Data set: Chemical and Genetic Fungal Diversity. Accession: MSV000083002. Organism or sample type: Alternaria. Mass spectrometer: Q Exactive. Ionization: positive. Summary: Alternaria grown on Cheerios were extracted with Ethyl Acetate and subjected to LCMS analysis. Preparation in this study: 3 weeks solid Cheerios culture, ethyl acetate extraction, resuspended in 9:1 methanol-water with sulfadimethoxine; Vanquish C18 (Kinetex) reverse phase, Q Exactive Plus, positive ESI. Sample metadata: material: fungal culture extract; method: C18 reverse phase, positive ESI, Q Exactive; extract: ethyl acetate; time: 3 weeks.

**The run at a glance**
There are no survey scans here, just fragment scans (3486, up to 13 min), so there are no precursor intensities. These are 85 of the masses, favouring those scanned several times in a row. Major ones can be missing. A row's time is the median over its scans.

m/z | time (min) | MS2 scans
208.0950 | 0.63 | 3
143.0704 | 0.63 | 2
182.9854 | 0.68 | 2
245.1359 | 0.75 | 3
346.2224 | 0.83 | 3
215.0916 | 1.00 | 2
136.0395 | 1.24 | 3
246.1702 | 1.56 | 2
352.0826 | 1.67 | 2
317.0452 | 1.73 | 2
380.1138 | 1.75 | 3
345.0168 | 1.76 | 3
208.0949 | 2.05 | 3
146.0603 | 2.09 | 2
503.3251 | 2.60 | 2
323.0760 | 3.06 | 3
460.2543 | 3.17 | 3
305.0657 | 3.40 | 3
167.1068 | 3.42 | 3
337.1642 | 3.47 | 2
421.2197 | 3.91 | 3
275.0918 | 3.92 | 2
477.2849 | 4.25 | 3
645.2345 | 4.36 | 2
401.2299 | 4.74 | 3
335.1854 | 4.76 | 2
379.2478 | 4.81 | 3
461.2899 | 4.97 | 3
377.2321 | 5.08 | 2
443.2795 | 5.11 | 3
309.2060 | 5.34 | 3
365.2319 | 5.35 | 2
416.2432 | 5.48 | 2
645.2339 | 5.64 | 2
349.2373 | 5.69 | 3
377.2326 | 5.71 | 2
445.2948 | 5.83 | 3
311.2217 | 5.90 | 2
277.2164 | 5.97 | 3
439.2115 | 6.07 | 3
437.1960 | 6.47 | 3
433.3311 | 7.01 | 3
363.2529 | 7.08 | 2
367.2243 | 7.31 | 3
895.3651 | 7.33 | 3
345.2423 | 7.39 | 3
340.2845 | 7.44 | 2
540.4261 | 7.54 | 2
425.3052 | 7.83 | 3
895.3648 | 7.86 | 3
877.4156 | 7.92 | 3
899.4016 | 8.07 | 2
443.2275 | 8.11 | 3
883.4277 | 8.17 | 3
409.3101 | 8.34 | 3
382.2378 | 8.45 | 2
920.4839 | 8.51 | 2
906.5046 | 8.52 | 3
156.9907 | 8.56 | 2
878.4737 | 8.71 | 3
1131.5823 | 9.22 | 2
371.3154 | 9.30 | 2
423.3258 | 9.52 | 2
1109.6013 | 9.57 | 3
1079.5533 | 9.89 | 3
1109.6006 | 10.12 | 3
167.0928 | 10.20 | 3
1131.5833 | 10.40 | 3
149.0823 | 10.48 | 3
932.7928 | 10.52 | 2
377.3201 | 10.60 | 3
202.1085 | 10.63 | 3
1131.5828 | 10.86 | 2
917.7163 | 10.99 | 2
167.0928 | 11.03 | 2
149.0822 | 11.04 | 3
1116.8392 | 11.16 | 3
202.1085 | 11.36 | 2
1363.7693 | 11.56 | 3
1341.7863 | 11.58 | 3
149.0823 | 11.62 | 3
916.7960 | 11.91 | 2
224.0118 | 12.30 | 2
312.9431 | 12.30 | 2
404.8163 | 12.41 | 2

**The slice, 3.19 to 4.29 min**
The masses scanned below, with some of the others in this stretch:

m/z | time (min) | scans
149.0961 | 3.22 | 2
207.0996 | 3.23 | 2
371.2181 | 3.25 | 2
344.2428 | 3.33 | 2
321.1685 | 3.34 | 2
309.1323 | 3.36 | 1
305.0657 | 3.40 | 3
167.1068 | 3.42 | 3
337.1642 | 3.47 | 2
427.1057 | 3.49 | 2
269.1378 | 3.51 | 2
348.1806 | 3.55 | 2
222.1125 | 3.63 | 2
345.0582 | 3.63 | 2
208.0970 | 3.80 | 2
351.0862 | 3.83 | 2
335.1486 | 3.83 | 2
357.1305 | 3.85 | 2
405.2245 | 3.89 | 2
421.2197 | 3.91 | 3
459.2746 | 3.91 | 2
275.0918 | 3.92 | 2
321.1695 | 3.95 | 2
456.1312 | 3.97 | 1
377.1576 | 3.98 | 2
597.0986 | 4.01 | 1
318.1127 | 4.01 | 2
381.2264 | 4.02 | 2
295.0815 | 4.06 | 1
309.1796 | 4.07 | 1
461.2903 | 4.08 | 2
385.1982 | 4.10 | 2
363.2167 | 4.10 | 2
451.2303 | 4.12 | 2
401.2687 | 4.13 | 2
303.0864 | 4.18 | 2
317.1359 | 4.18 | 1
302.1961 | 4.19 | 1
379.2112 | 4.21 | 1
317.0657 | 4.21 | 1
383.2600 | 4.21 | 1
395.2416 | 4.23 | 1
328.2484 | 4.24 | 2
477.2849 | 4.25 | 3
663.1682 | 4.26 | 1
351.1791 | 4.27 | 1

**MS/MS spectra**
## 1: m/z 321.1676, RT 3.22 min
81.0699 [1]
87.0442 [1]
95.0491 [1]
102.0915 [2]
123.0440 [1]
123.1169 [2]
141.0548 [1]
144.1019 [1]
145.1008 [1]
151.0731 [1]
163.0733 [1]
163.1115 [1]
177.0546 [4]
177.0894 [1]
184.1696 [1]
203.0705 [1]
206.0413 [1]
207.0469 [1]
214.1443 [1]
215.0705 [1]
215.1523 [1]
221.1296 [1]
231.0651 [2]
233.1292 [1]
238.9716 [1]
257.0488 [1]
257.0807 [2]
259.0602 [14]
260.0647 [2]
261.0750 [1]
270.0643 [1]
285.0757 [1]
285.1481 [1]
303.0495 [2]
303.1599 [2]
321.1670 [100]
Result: Tentative composition C16H26NaO5+. This scan alone may not settle the call.

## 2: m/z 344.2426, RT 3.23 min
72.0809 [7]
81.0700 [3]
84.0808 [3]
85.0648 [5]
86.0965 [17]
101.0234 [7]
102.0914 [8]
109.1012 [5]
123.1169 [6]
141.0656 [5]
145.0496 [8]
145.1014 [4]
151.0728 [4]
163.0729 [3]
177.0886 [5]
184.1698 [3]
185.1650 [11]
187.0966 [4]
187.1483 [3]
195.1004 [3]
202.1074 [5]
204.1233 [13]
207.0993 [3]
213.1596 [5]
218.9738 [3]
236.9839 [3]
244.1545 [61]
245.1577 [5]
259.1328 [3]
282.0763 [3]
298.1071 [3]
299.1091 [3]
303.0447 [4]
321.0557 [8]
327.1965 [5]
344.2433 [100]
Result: Ion C18H34NO5+, likely [M+H]+ of C18H33NO5; structure open. This scan alone may not settle the call. Confidence 0.80.
Peak formulas, by exact mass:
344.2433 = precursor
244.1545 = C12H22NO4+
204.1233 = C9H18NO4+
202.1074 = C9H16NO4+
187.1483 = C14H19+
187.0966 = C9H15O4+
184.1698 = C11H22NO+
145.1014 = C11H13+
145.0496 = C6H9O4+
123.1169 = C9H15+
109.1012 = C8H13+
102.0914 = C5H12NO+
101.0234 = C4H5O3+
86.0965 = C5H12N+
85.0648 = C5H9O+
84.0808 = C5H10N+
81.0700 = C6H9+
72.0809 = C4H10N+

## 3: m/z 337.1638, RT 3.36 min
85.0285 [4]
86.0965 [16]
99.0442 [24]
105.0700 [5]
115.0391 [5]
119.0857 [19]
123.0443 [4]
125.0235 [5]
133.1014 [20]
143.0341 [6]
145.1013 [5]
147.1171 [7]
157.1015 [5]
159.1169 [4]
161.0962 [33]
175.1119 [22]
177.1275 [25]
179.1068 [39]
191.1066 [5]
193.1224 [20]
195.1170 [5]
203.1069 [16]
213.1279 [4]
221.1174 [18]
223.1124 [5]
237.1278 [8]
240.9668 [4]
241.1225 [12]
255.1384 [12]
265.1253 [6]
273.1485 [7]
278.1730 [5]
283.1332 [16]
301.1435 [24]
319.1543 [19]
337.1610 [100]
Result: Precursor loses H2O to 319.1543, 2 H2O to 301.1435, 3 H2O to 283.1332, C6H10O5 to 175.1119. Low-mass fragments fit 159.1169 C12H15+, 157.1015 C12H13+, 147.1171 C11H15+, 145.1013 C11H13+, 143.0341 C6H7O4+, 133.1014 C10H13+, 125.0235 C6H5O3+, 123.0443 C7H7O2+, 119.0857 C9H11+, 115.0391 C5H7O3+, 105.0700 C8H9+, 99.0442 C5H7O2+, 86.0965 C5H12N+, 85.0285 C4H5O2+. Commonly read as 86.0965 (leucine or isoleucine immonium), though other structures fit.

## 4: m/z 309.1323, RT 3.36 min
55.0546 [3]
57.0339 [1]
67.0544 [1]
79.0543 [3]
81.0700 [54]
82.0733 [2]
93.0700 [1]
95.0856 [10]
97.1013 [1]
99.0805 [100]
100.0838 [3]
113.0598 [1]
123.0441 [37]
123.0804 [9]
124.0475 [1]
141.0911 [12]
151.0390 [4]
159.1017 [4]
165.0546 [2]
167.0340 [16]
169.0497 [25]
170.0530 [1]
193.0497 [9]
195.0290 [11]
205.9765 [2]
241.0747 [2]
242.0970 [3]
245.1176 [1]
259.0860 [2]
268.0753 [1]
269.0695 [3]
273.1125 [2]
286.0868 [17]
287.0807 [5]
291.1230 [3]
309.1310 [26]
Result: Tentatively 11-Hydroxycurvularin, CC1CCCC(O)CC(=O)c2c(O)cc(O)cc2CC(=O)O1 (C16H20O6, [M+H]+). Confidence 0.68.
Chance of each structure for C16H20O6 [M+H]+:
68% 11-Hydroxycurvularin, CC1CCCC(O)CC(=O)c2c(O)cc(O)cc2CC(=O)O1
9% Curvulone C, CC1CCCC(CC(=O)c2c(O)cc(O)cc2CC(=O)O)O1
4% Sumalactone D, CC(O)C1CCCCC(=O)c2c(O)cc(O)cc2CC(=O)O1
19% none of these
Peak formulas, by exact mass:
309.1310 = precursor
195.0290 = C9H7O5+
193.0497 = C10H9O4+
169.0497 = C8H9O4+
167.0340 = C8H7O4+
151.0390 = C8H7O3+
141.0911 = C8H13O2+
123.0804 = C8H11O+
123.0441 = C7H7O2+
99.0805 = C6H11O+
95.0856 = C7H11+
81.0700 = C6H9+

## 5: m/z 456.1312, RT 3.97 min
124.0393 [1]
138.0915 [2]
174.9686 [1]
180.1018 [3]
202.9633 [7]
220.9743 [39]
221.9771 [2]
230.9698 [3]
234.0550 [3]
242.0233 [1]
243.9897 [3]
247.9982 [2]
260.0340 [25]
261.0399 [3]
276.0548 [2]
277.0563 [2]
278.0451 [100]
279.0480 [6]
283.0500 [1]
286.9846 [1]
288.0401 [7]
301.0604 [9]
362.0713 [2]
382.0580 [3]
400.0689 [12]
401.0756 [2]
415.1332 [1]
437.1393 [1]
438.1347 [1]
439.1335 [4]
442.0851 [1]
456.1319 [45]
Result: Precursor loses C4H8 to 400.0689.

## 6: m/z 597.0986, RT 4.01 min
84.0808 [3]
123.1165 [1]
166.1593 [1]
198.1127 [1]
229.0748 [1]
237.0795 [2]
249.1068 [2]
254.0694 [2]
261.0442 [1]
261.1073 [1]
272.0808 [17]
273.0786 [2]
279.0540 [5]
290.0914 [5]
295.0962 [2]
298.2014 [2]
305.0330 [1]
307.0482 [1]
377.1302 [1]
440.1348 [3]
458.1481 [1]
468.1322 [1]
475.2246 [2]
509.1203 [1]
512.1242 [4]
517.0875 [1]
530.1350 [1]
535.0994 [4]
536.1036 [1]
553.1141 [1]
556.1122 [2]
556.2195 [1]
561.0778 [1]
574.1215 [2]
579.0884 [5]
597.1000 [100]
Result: Precursor loses H2O to 579.0884. Low-mass fragments fit 166.1593 C11H20N+, 123.1165 C9H15+, 84.0808 C5H10N+. Commonly read as 84.0808 (lysine or pipecolate immonium), though other structures fit.

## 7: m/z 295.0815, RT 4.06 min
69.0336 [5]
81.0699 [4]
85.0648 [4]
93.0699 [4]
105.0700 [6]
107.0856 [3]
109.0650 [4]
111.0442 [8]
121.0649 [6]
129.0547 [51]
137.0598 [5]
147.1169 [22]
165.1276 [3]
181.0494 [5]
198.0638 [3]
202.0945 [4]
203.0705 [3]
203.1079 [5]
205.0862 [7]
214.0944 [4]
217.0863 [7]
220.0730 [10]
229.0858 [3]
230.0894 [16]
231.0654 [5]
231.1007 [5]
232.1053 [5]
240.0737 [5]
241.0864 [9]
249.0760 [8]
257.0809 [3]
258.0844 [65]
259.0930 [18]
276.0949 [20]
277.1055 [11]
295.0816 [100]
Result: Ion formula C14H15O7+; adduct and structure open. This scan alone may not settle the call.

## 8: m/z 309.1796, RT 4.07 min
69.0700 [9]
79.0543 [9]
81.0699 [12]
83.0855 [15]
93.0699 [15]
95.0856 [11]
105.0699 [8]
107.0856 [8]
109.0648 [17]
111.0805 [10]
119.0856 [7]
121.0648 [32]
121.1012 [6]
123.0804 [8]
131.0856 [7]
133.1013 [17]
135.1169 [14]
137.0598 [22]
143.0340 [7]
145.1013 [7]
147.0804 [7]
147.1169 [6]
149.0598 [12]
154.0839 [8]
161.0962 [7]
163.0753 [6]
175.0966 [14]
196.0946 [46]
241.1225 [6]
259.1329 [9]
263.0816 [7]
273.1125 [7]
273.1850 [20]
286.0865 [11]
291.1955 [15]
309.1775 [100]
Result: Low-mass fragments fit 147.1169 C11H15+, 145.1013 C11H13+, 143.0340 C6H7O4+, 137.0598 C8H9O2+, 135.1169 C10H15+, 133.1013 C10H13+, 131.0856 C10H11+, 123.0804 C8H11O+, 121.1012 C9H13+, 121.0648 C8H9O+, 119.0856 C9H11+, 111.0805 C7H11O+, 109.0648 C7H9O+, 107.0856 C8H11+, 105.0699 C8H9+, 95.0856 C7H11+, 93.0699 C7H9+, 83.0855 C6H11+, 81.0699 C6H9+, 79.0543 C6H7+, 69.0700 C5H9+.

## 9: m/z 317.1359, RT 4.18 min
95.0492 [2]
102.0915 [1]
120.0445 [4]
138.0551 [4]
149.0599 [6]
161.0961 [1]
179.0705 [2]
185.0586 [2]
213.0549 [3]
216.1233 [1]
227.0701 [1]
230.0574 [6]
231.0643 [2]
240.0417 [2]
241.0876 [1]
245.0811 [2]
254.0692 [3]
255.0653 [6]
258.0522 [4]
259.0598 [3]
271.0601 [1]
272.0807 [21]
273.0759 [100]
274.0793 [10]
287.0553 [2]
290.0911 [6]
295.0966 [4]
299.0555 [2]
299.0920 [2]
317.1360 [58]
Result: Probably not a sample metabolite as such: calcium adduct ion, CaC10H26N2O5Na+. Confidence 0.56.

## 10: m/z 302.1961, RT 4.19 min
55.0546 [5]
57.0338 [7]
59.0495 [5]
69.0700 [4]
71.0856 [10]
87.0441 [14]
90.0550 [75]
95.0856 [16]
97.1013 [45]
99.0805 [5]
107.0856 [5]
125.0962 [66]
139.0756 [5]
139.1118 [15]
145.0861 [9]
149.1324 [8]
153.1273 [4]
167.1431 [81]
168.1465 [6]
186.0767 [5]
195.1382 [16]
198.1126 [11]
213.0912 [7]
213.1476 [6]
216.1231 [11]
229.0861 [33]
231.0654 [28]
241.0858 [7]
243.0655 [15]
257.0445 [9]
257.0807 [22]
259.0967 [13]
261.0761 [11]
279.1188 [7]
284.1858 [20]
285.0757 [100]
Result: Ion C15H28NO5+, likely [M+H]+ of C15H27NO5; structure open. Confidence 0.95. Likely class: Carboxylic acids and derivatives.
Peak formulas, by exact mass:
284.1858 = C15H26NO4+
216.1231 = C10H18NO4+
198.1126 = C10H16NO3+
195.1382 = C12H19O2+
186.0767 = C8H12NO4+
167.1431 = C11H19O+
153.1273 = C10H17O+
149.1324 = C11H17+
145.0861 = C7H13O3+
139.1118 = C9H15O+
139.0756 = C8H11O2+
125.0962 = C8H13O+
107.0856 = C8H11+
99.0805 = C6H11O+
97.1013 = C7H13+
95.0856 = C7H11+
90.0550 = C3H8NO2+
87.0441 = C4H7O2+
71.0856 = C5H11+
69.0700 = C5H9+
59.0495 = C3H7O+
57.0338 = C3H5O+
55.0546 = C4H7+

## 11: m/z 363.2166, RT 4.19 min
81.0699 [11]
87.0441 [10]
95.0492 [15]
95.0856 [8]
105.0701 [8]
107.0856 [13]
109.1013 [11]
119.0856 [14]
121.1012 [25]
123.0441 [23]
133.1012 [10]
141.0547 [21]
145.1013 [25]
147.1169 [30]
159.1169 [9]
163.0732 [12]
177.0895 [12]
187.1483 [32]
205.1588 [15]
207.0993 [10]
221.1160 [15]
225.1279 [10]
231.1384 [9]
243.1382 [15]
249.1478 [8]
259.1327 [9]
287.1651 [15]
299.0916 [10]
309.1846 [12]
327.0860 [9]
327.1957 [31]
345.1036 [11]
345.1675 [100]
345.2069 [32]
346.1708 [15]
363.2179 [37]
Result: Ion formula C21H31O5+; adduct and structure open. Confidence 1.00.
Peak formulas, by exact mass:
363.2179 = precursor
345.2069 = C21H29O4+
327.1957 = C21H27O3+
309.1846 = C21H25O2+
287.1651 = C18H23O3+
259.1327 = C16H19O3+
249.1478 = C15H21O3+
243.1382 = C16H19O2+
231.1384 = C15H19O2+
205.1588 = C14H21O+
187.1483 = C14H19+
159.1169 = C12H15+
147.1169 = C11H15+
145.1013 = C11H13+
141.0547 = C7H9O3+
133.1012 = C10H13+
123.0441 = C7H7O2+
121.1012 = C9H13+
119.0856 = C9H11+
109.1013 = C8H13+
107.0856 = C8H11+
105.0701 = C8H9+
95.0856 = C7H11+
95.0492 = C6H7O+
87.0441 = C4H7O2+
81.0699 = C6H9+

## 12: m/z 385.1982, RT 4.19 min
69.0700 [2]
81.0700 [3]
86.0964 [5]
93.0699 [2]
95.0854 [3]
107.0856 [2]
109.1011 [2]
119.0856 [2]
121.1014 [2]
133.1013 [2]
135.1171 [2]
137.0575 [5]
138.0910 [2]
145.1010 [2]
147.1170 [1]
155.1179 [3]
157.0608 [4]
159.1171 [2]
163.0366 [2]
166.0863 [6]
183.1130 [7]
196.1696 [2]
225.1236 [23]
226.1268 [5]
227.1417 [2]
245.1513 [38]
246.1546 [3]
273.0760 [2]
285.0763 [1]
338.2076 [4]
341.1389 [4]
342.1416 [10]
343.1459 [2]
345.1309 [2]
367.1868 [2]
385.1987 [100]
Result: Tentative formulas, best first: C19H25N6O3+ 0.13. Low-mass fragments fit 159.1171 C12H15+, 157.0608 C6H9N2O3+, 155.1179 C8H15N2O+, 109.1011 C8H13+, 107.0856 C8H11+, 95.0854 C7H11+, 93.0699 C7H9+, 86.0964 C5H12N+, 81.0700 C6H9+.

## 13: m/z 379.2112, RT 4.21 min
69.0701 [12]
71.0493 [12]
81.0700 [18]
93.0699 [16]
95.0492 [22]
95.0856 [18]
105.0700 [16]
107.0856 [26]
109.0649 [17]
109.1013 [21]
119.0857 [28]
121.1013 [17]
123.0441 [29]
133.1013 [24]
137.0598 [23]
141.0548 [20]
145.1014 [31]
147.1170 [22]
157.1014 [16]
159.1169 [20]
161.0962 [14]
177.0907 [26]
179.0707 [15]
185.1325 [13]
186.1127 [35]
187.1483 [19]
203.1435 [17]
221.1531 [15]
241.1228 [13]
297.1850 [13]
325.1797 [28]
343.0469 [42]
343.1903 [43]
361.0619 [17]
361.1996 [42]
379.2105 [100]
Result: Ion C21H31O6+, likely [M+H]+ of C21H30O6; structure open. Confidence 0.83.
Peak formulas, by exact mass:
379.2105 = precursor
343.1903 = C21H27O4+
325.1797 = C21H25O3+
297.1850 = C20H25O2+
221.1531 = C14H21O2+
203.1435 = C14H19O+
187.1483 = C14H19+
185.1325 = C14H17+
179.0707 = C10H11O3+
177.0907 = C11H13O2+
161.0962 = C11H13O+
159.1169 = C12H15+
157.1014 = C12H13+
147.1170 = C11H15+
145.1014 = C11H13+
141.0548 = C7H9O3+
137.0598 = C8H9O2+
133.1013 = C10H13+
123.0441 = C7H7O2+
121.1013 = C9H13+
119.0857 = C9H11+
109.1013 = C8H13+
109.0649 = C7H9O+
107.0856 = C8H11+
105.0700 = C8H9+
95.0856 = C7H11+
95.0492 = C6H7O+
93.0699 = C7H9+
81.0700 = C6H9+
71.0493 = C4H7O+
69.0701 = C5H9+

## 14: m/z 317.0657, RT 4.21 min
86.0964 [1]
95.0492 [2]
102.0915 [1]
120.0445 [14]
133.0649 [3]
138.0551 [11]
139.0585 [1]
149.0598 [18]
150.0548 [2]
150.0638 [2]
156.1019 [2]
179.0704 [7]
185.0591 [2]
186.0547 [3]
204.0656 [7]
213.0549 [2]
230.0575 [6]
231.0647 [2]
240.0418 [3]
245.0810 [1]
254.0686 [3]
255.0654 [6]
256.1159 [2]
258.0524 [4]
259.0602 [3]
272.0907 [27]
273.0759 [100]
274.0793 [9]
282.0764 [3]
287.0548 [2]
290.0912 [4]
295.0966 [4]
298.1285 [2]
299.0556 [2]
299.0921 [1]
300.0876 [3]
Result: Tentative composition C16H13O7+. Confidence 0.63.
Peak formulas, by exact mass:
273.0759 = C15H13O5+
255.0654 = C15H11O4+
149.0598 = C9H9O2+

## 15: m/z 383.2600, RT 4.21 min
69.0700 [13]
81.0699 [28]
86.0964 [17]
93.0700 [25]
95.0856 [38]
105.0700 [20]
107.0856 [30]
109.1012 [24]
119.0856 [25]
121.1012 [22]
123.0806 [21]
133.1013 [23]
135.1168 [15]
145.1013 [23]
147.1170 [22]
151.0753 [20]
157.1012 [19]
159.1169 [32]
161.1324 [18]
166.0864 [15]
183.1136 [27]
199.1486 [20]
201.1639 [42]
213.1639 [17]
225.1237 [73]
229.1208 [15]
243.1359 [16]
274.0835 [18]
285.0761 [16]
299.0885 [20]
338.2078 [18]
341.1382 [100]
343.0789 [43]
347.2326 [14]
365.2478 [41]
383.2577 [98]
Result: Low-mass fragments fit 161.1324 C12H17+, 159.1169 C12H15+, 157.1012 C12H13+, 147.1170 C11H15+, 145.1013 C11H13+, 135.1168 C10H15+, 133.1013 C10H13+, 123.0806 C8H11O+, 121.1012 C9H13+, 119.0856 C9H11+, 109.1012 C8H13+, 107.0856 C8H11+, 105.0700 C8H9+, 95.0856 C7H11+, 93.0700 C7H9+, 86.0964 C5H12N+, 81.0699 C6H9+, 69.0700 C5H9+. Commonly read as 86.0964 (leucine or isoleucine immonium), though other structures fit.

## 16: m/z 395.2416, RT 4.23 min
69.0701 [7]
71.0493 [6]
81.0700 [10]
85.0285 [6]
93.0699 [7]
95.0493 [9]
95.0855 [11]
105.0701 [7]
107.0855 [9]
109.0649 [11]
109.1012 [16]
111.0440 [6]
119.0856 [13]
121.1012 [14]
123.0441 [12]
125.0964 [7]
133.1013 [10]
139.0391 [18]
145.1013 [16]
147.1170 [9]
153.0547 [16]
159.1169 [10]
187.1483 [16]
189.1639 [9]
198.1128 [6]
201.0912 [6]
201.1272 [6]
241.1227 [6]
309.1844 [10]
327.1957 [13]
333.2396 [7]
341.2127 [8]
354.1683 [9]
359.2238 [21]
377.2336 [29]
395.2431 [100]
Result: Ion C22H35O6+, likely [M+H]+ of C22H34O6; structure open. Confidence 0.84. Likely class: Prenol lipids.
Chance of each structure for C22H34O6 [M+H]+:
35% Guignardone W, COC1CC(O)C2=C(CC3C(C(C)=CCC(O)C(C)(C)O)CCC3(C)O2)C1=O
65% none of these
Peak formulas, by exact mass:
395.2431 = precursor
377.2336 = C22H33O5+
327.1957 = C21H27O3+
309.1844 = C21H25O2+
201.1272 = C14H17O+
201.0912 = C13H13O2+
189.1639 = C14H21+
187.1483 = C14H19+
159.1169 = C12H15+
153.0547 = C8H9O3+
147.1170 = C11H15+
145.1013 = C11H13+
139.0391 = C7H7O3+
133.1013 = C10H13+
125.0964 = C8H13O+
123.0441 = C7H7O2+
121.1012 = C9H13+
119.0856 = C9H11+
111.0440 = C6H7O2+
109.1012 = C8H13+
109.0649 = C7H9O+
107.0855 = C8H11+
105.0701 = C8H9+
95.0855 = C7H11+
95.0493 = C6H7O+
93.0699 = C7H9+
85.0285 = C4H5O2+
81.0700 = C6H9+
71.0493 = C4H7O+
69.0701 = C5H9+

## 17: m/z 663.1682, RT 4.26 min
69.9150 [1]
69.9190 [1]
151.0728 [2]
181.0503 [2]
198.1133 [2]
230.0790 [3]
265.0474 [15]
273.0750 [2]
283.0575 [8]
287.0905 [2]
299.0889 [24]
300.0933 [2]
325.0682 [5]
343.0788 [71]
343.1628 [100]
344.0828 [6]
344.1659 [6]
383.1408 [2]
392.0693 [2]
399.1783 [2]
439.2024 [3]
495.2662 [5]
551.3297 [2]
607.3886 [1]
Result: Ion formula C32H32NaO14+; adduct and structure open. Confidence 0.98.
Peak formulas, by exact mass:
343.0788 = C16H16NaO7+
325.0682 = C16H14NaO6+
299.0889 = C15H16NaO5+
283.0575 = C14H12NaO5+
265.0474 = C14H10NaO4+

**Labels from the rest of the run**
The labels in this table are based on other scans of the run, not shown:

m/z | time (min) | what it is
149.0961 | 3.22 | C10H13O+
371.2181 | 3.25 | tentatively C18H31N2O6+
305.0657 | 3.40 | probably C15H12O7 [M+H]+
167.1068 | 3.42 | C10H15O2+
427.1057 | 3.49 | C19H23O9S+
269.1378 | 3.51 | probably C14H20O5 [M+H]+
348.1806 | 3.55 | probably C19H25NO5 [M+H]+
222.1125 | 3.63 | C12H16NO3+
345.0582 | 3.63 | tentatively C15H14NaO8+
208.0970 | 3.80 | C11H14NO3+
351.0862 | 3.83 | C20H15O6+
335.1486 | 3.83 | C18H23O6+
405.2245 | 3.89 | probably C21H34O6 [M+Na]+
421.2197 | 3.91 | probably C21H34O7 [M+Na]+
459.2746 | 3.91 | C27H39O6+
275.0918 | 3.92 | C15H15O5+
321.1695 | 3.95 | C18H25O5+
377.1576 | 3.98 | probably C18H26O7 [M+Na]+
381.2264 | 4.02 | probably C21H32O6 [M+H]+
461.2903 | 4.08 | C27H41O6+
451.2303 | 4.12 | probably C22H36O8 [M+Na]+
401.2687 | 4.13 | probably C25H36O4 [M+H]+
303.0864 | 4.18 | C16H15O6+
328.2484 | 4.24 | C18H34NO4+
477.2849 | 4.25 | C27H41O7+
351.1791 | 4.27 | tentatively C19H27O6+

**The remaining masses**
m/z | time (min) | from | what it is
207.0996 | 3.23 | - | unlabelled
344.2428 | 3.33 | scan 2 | probably C18H33NO5 [M+H]+
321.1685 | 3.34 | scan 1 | tentatively C16H26NaO5+
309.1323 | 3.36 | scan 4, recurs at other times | tentatively 11-Hydroxycurvularin, C16H20O6 [M+H]+ (perhaps background, or a peak's tail)
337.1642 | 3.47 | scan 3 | unlabelled
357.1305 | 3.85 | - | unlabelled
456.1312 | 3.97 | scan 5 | unlabelled
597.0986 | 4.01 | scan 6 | unlabelled
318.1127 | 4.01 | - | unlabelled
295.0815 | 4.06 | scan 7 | probably C14H15O7+
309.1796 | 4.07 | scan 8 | unlabelled
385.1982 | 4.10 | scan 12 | unlabelled
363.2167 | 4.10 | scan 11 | C21H31O5+
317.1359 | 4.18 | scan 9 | probably a calcium adduct ion
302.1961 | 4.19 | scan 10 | probably C15H27NO5 [M+H]+
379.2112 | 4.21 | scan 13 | probably C21H30O6 [M+H]+
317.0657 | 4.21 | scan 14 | tentatively C16H13O7+
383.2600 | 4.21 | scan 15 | unlabelled
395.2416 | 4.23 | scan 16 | probably C22H34O6 [M+H]+
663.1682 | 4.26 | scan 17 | C32H32NaO14+